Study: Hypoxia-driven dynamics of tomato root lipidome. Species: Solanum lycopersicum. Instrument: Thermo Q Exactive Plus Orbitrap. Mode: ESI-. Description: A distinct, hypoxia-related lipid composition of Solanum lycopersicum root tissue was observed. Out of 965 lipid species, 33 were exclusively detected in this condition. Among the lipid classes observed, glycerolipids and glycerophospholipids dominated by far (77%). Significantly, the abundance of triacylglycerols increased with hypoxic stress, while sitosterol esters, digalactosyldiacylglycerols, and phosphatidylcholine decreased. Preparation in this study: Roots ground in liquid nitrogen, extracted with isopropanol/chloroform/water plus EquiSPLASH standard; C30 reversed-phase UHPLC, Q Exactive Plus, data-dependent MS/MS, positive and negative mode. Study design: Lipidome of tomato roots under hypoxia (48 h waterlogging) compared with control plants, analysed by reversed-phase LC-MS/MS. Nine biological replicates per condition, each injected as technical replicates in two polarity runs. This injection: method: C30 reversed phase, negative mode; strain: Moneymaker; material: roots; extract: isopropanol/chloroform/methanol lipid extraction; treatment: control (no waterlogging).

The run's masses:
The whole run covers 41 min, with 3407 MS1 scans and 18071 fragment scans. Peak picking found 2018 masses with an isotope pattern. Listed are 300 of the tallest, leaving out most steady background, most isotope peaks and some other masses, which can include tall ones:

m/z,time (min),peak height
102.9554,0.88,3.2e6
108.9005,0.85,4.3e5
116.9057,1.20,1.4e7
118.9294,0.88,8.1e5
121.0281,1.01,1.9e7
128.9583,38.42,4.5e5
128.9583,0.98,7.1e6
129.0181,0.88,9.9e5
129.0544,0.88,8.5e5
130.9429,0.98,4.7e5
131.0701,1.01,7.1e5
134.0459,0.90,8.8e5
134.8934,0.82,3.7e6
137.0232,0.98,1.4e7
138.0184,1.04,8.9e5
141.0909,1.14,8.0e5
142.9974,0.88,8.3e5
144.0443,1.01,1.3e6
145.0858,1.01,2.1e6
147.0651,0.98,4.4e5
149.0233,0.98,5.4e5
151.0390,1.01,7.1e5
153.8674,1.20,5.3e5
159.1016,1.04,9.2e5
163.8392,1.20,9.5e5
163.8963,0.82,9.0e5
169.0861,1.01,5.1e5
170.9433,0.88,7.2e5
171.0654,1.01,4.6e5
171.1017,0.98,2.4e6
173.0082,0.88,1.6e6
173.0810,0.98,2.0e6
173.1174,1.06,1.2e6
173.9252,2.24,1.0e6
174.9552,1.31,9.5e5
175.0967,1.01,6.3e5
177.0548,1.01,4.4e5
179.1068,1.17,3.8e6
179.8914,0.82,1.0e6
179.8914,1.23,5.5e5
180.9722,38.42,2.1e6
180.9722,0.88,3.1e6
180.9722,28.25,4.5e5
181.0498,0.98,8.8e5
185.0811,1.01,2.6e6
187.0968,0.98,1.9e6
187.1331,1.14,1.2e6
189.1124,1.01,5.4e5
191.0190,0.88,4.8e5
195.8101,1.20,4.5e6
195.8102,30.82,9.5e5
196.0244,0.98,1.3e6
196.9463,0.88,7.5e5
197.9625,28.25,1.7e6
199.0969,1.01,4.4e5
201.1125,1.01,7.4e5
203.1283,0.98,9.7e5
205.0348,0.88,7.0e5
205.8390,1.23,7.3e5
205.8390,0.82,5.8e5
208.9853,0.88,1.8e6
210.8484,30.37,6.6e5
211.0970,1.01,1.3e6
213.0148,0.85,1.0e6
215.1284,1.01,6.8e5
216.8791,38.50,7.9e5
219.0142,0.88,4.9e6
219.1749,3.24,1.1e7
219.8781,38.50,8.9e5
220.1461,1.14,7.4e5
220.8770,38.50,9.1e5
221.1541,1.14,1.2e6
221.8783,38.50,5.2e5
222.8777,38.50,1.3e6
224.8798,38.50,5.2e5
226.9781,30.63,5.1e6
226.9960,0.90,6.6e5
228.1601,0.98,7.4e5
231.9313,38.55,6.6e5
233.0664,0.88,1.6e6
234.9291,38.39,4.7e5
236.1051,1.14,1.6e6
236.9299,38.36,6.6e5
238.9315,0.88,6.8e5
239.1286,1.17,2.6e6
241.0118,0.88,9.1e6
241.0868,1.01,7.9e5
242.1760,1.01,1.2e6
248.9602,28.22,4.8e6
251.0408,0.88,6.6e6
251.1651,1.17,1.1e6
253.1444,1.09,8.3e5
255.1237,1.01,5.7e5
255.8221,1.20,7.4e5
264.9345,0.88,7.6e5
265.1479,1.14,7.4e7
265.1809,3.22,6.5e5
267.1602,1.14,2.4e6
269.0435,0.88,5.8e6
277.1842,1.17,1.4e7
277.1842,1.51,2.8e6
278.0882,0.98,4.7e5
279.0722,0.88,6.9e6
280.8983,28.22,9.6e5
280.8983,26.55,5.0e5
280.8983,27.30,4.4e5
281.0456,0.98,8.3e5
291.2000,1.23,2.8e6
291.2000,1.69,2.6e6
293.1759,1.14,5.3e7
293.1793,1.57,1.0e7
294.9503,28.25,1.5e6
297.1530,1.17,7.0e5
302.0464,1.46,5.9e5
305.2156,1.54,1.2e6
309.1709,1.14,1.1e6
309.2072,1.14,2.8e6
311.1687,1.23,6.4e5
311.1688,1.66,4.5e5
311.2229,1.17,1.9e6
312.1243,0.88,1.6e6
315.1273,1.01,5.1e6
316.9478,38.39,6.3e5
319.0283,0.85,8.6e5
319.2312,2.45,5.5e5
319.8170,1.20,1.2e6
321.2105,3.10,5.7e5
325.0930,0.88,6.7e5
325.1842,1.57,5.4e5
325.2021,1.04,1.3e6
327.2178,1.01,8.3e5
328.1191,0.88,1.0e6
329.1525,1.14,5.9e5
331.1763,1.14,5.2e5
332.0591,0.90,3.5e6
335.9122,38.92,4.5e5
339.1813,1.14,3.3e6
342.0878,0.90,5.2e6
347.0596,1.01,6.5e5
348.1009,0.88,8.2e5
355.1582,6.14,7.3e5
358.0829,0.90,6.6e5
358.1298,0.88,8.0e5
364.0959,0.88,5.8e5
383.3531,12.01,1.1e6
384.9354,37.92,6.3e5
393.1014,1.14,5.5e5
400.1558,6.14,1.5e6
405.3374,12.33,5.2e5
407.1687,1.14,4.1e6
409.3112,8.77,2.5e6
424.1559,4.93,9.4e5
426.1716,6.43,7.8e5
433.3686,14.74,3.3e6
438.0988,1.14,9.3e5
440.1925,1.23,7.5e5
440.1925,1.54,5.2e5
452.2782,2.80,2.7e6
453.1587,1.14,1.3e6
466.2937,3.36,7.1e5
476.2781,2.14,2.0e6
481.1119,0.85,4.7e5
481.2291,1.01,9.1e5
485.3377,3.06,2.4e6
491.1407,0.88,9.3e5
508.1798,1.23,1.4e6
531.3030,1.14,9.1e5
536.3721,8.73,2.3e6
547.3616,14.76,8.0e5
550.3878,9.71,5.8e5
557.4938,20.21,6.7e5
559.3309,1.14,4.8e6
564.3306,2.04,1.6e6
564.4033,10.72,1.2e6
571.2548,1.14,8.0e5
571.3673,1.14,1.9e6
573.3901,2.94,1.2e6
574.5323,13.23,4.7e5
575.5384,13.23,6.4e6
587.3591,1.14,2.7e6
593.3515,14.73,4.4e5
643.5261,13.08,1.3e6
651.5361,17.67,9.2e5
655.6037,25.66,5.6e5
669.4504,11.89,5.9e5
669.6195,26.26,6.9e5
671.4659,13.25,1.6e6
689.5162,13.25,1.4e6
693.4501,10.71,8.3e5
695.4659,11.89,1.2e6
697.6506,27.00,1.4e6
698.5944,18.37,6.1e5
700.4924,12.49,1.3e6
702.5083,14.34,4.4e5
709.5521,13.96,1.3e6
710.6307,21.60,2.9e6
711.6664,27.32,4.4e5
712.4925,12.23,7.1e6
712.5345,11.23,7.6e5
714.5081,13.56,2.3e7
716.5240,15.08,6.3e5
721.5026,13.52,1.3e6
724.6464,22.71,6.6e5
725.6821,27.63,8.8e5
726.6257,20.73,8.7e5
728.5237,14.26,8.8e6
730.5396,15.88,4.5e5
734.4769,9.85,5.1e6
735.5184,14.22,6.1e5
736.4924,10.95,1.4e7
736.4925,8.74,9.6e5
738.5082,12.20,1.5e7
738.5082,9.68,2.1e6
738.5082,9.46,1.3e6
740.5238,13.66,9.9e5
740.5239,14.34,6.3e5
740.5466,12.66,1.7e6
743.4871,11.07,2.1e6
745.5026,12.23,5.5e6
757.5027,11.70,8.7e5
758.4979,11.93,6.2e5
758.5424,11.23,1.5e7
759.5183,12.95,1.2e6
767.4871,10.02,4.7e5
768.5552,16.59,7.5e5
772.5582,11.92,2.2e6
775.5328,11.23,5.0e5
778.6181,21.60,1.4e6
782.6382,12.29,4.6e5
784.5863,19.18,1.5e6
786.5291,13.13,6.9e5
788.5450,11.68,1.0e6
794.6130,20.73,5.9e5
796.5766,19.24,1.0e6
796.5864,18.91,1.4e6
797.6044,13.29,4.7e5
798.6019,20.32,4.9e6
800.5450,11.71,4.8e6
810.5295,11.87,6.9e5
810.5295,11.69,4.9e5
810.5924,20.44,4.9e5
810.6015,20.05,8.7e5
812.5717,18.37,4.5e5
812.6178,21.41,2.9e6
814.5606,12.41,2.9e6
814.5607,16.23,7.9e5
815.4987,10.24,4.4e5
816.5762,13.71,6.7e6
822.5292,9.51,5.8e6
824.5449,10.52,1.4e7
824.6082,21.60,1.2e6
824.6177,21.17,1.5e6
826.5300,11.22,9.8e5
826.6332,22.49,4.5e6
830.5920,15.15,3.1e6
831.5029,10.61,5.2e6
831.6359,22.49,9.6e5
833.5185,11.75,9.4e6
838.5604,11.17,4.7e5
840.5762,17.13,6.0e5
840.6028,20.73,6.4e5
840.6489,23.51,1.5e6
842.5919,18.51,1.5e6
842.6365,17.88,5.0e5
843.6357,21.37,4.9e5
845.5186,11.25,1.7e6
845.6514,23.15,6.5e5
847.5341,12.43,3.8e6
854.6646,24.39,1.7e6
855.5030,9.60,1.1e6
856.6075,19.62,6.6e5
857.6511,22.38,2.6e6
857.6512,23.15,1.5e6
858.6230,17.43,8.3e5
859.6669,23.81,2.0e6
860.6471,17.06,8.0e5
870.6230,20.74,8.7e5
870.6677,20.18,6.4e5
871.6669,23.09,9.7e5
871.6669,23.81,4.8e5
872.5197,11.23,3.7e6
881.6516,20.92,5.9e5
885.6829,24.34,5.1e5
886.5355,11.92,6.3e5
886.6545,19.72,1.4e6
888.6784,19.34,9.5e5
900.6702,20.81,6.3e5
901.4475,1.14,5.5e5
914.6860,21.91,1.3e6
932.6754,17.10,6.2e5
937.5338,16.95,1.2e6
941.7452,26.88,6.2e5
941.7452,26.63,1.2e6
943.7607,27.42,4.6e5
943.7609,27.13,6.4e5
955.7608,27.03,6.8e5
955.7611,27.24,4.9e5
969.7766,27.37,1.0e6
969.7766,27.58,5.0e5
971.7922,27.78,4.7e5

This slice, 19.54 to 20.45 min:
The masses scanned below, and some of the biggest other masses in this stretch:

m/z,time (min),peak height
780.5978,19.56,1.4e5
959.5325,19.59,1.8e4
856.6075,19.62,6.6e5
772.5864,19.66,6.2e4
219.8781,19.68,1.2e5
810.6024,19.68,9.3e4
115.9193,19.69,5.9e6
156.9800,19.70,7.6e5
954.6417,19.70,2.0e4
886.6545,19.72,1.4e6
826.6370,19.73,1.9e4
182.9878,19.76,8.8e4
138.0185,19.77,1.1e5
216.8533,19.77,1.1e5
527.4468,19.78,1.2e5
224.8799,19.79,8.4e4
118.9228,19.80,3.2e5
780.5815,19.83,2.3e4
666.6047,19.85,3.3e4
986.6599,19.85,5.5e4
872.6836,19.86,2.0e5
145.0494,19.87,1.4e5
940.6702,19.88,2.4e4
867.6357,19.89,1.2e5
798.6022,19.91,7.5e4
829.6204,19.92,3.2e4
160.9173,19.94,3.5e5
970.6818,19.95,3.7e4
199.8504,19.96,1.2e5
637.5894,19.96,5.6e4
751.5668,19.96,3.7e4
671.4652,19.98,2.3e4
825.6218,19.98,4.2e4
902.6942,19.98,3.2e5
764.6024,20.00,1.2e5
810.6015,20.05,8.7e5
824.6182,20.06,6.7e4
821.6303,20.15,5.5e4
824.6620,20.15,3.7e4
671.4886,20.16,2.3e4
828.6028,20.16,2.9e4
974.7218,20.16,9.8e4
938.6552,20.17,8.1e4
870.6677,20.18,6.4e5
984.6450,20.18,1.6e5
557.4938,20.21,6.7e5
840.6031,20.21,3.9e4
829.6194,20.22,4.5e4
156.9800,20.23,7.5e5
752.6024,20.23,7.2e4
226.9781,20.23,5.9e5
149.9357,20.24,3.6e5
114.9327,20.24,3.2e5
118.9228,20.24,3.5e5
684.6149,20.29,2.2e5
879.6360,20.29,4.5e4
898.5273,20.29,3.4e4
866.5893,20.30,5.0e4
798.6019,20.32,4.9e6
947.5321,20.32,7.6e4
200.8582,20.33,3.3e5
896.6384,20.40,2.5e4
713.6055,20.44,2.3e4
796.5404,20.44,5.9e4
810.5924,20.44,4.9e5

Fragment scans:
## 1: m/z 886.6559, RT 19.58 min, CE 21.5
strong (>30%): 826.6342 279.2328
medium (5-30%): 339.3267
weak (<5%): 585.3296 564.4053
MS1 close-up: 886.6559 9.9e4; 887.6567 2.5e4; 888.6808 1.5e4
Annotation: Lipid: PC 18:2_22:0 (C48H92NO8P, [M+HCOO]-). Chain lengths come from the fragments; sn-positions and double-bond positions are open.
Peak assignments:
  279.2328 = C18H31O2-
  339.3267 = C22H43O2-
  826.6342 = C47H89NO8P- (loss of C2H4O2)

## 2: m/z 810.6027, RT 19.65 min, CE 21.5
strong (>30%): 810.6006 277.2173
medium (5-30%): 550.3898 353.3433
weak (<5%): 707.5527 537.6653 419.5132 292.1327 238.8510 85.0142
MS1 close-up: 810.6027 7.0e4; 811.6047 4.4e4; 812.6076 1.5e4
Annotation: Likely formula C46H86NO8P ([M-H]-, ion C46H85NO8P-). Likely class: Glycerophospholipids.
Peak assignments:
  277.2173 = C18H29O2-
  353.3433 = C23H45O2-
  810.6006 = C46H85NO8P- (precursor)

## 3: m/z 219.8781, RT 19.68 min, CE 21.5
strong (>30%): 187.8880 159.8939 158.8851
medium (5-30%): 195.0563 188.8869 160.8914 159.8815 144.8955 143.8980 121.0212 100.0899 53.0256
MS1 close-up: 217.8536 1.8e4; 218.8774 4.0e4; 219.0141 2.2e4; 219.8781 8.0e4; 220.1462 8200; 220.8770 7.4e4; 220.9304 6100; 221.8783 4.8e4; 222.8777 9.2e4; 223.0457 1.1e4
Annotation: Reads as inorganic or metal-containing ion.

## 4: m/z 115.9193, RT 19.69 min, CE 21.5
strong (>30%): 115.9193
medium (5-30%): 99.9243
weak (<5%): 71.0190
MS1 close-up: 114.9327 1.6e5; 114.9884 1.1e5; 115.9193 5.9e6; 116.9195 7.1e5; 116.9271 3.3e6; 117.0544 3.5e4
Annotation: Reads as inorganic or metal-containing ion. A better scan would help confirm this.

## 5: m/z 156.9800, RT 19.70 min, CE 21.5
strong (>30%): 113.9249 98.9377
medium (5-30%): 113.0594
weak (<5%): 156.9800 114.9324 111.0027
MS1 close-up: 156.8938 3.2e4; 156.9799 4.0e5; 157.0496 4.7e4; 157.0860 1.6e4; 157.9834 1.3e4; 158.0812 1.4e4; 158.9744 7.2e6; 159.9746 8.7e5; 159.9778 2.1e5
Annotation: Reads as inorganic or metal-containing ion.

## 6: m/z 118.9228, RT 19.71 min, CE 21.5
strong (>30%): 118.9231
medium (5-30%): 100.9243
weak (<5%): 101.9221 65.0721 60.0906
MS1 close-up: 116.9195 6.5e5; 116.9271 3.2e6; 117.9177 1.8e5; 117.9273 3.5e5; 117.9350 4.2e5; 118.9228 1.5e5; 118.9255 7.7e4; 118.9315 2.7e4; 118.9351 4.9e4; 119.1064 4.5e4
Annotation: Reads as inorganic or metal-containing ion. The spectrum may be mixed.

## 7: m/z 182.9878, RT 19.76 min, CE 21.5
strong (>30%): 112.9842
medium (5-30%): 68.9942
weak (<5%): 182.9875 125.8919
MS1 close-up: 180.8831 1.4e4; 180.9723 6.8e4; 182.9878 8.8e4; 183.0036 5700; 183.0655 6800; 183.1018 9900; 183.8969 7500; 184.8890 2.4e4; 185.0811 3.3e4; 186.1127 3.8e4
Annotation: Reads as inorganic or metal-containing ion. A better scan would help confirm this.

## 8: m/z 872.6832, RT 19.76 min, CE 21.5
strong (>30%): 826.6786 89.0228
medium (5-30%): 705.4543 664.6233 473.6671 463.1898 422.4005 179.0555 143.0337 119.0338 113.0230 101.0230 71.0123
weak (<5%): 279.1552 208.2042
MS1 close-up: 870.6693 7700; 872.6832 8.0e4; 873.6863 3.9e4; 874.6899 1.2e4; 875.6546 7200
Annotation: Ion formula C49H94NO11-; adduct and structure open.
Peak assignments:
  179.0555 = C6H11O6-
  422.4005 = C27H52NO2-
  664.6233 = C42H82NO4-
  826.6786 = C48H92NO9- (loss of CH2O2)

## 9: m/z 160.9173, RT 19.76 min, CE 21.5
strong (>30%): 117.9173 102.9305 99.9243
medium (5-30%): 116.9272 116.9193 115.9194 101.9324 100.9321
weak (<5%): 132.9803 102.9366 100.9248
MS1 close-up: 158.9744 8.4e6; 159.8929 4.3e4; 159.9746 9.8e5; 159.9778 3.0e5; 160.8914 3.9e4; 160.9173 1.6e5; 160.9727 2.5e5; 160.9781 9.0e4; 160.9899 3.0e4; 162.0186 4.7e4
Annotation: Reads as inorganic or metal-containing ion. The spectrum may be mixed.

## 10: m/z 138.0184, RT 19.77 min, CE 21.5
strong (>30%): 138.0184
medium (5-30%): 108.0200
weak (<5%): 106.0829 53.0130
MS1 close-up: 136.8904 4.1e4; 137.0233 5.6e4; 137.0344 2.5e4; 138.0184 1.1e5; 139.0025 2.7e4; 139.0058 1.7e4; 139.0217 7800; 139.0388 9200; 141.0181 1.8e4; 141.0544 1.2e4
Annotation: Reads as inorganic or metal-containing ion. A better scan would help confirm this.

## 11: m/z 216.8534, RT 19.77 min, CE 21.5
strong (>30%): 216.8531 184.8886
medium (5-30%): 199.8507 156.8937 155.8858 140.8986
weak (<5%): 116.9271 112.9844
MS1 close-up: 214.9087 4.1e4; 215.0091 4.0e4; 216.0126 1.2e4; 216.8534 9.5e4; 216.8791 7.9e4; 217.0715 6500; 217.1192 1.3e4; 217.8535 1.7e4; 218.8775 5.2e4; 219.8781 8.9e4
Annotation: Reads as inorganic or metal-containing ion. The spectrum may be mixed.

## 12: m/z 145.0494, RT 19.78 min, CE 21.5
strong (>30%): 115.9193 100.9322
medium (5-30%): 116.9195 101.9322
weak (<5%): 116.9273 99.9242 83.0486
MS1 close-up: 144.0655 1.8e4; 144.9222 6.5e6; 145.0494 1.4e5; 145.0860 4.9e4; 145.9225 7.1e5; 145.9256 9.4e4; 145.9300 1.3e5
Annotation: Reads as inorganic or metal-containing ion. The spectrum may be mixed.

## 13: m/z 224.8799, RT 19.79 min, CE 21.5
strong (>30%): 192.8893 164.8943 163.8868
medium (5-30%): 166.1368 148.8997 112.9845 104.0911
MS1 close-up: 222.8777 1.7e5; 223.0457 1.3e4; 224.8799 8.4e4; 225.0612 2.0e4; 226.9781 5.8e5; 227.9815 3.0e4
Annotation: Reads as inorganic or metal-containing ion.

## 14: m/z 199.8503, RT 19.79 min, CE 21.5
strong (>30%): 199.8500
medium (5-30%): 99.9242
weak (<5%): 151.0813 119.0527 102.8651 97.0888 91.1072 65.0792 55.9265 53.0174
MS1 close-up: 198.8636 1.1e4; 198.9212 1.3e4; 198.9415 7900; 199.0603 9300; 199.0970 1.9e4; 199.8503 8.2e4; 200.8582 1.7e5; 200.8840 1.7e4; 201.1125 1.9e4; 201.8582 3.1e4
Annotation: Reads as inorganic or metal-containing ion. A better scan would help confirm this.

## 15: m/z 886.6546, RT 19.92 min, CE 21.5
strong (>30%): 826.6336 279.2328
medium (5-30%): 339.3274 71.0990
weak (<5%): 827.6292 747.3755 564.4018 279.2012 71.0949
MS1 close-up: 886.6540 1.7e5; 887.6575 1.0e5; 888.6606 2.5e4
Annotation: The fragments point to phosphatidylcholine: PC 18:2_22:0, C48H92NO8P, [M+HCOO]-. Double-bond positions are not determined.
Peak assignments:
  279.2328 = C18H31O2-
  339.3274 = C22H43O2-
  826.6336 = C47H89NO8P- (loss of C2H4O2)

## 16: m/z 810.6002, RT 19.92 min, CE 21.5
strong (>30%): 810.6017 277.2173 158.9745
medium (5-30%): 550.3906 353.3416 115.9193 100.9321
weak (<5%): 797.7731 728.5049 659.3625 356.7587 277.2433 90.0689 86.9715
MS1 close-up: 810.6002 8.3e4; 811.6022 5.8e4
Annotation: Likely formula C46H86NO8P ([M-H]-, ion C46H85NO8P-).
Peak assignments:
  277.2173 = C18H29O2-
  353.3416 = C23H45O2-
  810.6017 = C46H85NO8P- (precursor)

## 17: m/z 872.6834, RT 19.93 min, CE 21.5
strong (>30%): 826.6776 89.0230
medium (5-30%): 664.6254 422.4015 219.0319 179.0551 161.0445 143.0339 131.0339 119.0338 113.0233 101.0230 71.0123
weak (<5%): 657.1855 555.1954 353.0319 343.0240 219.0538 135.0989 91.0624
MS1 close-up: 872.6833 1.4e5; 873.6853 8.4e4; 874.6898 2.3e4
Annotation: Ion formula C49H94NO11-; adduct and structure open.
Peak assignments:
  131.0339 = C5H7O4-
  143.0339 = C6H7O4-
  161.0445 = C6H9O5-
  179.0551 = C6H11O6-
  664.6254 = C42H82NO4-
  826.6776 = C48H92NO9- (loss of CH2O2)

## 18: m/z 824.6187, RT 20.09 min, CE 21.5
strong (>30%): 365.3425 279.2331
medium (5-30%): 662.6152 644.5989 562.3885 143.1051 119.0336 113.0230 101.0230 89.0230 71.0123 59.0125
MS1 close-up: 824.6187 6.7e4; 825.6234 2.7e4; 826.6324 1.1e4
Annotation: Likely formula C47H88NO8P ([M-H]-, ion C47H87NO8P-). Likely class: Glycerophospholipids.
Peak assignments:
  279.2331 = C18H31O2-
  365.3425 = C24H45O2-
  562.3885 = C29H57NO7P-
  644.5989 = C42H78NO3-

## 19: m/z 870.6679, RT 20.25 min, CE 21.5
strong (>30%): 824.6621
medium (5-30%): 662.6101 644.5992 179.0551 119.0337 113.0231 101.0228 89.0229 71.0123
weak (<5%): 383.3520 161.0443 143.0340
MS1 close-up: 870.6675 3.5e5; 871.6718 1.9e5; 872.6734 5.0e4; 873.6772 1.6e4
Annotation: Ion formula C49H92NO11-; adduct and structure open. Likely class: Sphingolipids.
Peak assignments:
  179.0551 = C6H11O6-
  644.5992 = C42H78NO3-
  662.6101 = C42H80NO4-
  824.6621 = C48H90NO9- (loss of CH2O2)

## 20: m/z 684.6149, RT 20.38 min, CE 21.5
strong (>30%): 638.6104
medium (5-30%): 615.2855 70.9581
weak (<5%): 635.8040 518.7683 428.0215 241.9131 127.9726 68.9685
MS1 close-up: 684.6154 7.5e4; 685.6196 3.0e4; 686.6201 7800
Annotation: Ion formula C41H82NO6-; adduct and structure open. Likely class: Sphingolipids.
Peak assignments:
  638.6104 = C40H80NO4- (loss of CH2O2)

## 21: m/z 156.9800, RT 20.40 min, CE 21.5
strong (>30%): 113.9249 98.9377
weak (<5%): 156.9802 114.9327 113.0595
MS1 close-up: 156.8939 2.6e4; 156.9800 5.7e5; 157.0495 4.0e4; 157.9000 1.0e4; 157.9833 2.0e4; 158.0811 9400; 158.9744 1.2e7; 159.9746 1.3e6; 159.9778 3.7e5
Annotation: Reads as inorganic or metal-containing ion.

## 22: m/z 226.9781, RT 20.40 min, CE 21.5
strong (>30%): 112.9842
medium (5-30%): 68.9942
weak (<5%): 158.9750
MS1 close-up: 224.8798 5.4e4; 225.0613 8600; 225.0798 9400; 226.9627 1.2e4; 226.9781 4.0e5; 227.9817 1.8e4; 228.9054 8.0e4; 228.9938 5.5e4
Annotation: Reads as inorganic or metal-containing ion. A better scan would help confirm this.

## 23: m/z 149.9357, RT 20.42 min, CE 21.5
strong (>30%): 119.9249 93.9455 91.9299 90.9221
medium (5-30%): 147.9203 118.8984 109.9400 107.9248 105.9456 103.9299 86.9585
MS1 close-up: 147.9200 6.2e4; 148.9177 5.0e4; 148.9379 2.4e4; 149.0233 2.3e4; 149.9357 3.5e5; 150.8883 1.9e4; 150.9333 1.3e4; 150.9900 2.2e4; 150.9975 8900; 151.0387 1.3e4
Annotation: Reads as inorganic or metal-containing ion.

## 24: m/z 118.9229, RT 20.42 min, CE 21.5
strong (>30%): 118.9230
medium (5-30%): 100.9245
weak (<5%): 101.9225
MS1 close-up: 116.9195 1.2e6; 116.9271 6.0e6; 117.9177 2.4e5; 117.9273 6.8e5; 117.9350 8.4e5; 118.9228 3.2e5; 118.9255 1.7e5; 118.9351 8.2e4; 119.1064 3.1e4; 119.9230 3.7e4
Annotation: Reads as inorganic or metal-containing ion. A better scan would help confirm this. The spectrum may be mixed.

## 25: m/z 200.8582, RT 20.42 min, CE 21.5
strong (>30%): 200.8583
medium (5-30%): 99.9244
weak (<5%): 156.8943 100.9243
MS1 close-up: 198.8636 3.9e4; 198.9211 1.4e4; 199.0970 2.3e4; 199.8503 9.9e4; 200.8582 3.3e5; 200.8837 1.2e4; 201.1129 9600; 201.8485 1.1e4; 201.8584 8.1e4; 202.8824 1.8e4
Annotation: Reads as inorganic or metal-containing ion. A better scan would help confirm this.

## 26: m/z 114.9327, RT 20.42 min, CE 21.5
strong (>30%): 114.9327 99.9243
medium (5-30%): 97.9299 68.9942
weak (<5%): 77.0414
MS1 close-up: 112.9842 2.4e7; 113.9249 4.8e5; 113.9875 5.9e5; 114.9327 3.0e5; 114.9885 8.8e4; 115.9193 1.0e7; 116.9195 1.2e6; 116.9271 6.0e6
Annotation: Reads as inorganic or metal-containing ion. A better scan would help confirm this.

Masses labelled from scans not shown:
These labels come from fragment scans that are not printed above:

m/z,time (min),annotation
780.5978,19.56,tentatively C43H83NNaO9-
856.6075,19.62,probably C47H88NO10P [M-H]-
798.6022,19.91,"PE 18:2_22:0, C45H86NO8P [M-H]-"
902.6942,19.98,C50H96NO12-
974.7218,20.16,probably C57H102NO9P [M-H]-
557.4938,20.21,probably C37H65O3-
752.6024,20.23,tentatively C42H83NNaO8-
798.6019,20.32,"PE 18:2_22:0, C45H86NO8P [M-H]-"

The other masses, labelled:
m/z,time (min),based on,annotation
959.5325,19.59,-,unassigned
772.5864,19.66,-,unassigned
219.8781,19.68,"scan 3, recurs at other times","probably an inorganic or metal-containing ion (perhaps background, or a peak's tail)"
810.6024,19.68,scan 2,probably C46H86NO8P [M-H]-
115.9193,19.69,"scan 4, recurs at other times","probably an inorganic or metal-containing ion (perhaps background, or a peak's tail)"
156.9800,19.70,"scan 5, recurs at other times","probably an inorganic or metal-containing ion (perhaps background, or a peak's tail)"
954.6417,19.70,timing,probably [M+HCOO+HCOONa]- of the molecule that gives 886.6545 (PC 18:2_22:0)
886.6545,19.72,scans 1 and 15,"PC 18:2_22:0, C48H92NO8P [M+HCOO]-"
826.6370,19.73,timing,probably an in-source fragment of the molecule that gives 886.6545 (PC 18:2_22:0)
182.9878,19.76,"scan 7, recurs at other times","probably an inorganic or metal-containing ion (perhaps background, or a peak's tail)"
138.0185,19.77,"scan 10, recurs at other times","probably an inorganic or metal-containing ion (perhaps background, or a peak's tail)"
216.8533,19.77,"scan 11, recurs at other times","probably an inorganic or metal-containing ion (perhaps background, or a peak's tail)"
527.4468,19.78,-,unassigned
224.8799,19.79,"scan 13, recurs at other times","probably an inorganic or metal-containing ion (perhaps background, or a peak's tail)"
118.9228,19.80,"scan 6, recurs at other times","probably an inorganic or metal-containing ion (perhaps background, or a peak's tail)"
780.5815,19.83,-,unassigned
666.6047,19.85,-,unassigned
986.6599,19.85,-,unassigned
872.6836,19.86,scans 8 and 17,C49H94NO11-
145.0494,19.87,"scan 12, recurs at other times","probably an inorganic or metal-containing ion (perhaps background, or a peak's tail)"
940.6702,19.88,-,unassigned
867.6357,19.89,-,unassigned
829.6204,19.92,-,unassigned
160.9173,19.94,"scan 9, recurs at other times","probably an inorganic or metal-containing ion (perhaps background, or a peak's tail)"
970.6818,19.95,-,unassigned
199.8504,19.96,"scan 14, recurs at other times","probably an inorganic or metal-containing ion (perhaps background, or a peak's tail)"
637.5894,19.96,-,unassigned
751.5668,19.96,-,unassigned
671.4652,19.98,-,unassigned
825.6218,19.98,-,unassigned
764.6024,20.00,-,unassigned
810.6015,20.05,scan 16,probably C46H86NO8P [M-H]-
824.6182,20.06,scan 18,probably C47H88NO8P [M-H]-
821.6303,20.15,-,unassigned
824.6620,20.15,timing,probably [M-H]- of the molecule that gives 870.6677 (C48H91NO9)
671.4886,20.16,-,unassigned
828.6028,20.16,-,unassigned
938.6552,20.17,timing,probably [M+HCOO+HCOONa]- of the molecule that gives 870.6677 (C48H91NO9)
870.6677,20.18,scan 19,"C49H92NO11-, which with 824.6620 and 938.6552 fits [M+HCOO]- of C48H91NO9"
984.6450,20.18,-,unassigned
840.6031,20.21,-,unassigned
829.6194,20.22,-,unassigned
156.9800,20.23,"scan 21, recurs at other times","probably an inorganic or metal-containing ion (perhaps background, or a peak's tail)"
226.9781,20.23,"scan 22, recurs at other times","probably an inorganic or metal-containing ion (perhaps background, or a peak's tail)"
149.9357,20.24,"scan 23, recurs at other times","probably an inorganic or metal-containing ion (perhaps background, or a peak's tail)"
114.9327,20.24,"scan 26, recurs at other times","probably an inorganic or metal-containing ion (perhaps background, or a peak's tail)"
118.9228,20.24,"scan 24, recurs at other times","probably an inorganic or metal-containing ion (perhaps background, or a peak's tail)"
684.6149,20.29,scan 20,C41H82NO6-
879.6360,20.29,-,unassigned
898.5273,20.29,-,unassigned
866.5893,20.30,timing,probably [M-H+HCOONa]- of the molecule that gives 798.6019 (PE 18:2_22:0)
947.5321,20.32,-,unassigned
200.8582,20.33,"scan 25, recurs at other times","probably an inorganic or metal-containing ion (perhaps background, or a peak's tail)"
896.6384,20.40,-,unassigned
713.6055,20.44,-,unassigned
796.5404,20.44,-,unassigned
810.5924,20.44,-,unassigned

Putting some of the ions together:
- At 19.72 min, 3 masses probably come from one molecule, PC 18:2_22:0 (C48H92NO8P): 886.6545 [M+HCOO]-, 954.6417 [M+HCOO+HCOONa]- and 826.6370 fragment.
- At 20.18 min, 3 masses probably come from one molecule, C48H91NO9: 870.6677 [M+HCOO]-, 824.6620 [M-H]- and 938.6552 [M+HCOO+HCOONa]-.
- At 20.32 min, 2 masses probably come from one molecule, PE 18:2_22:0 (C45H86NO8P): 798.6019 [M-H]- and 866.5893 [M-H+HCOONa]-.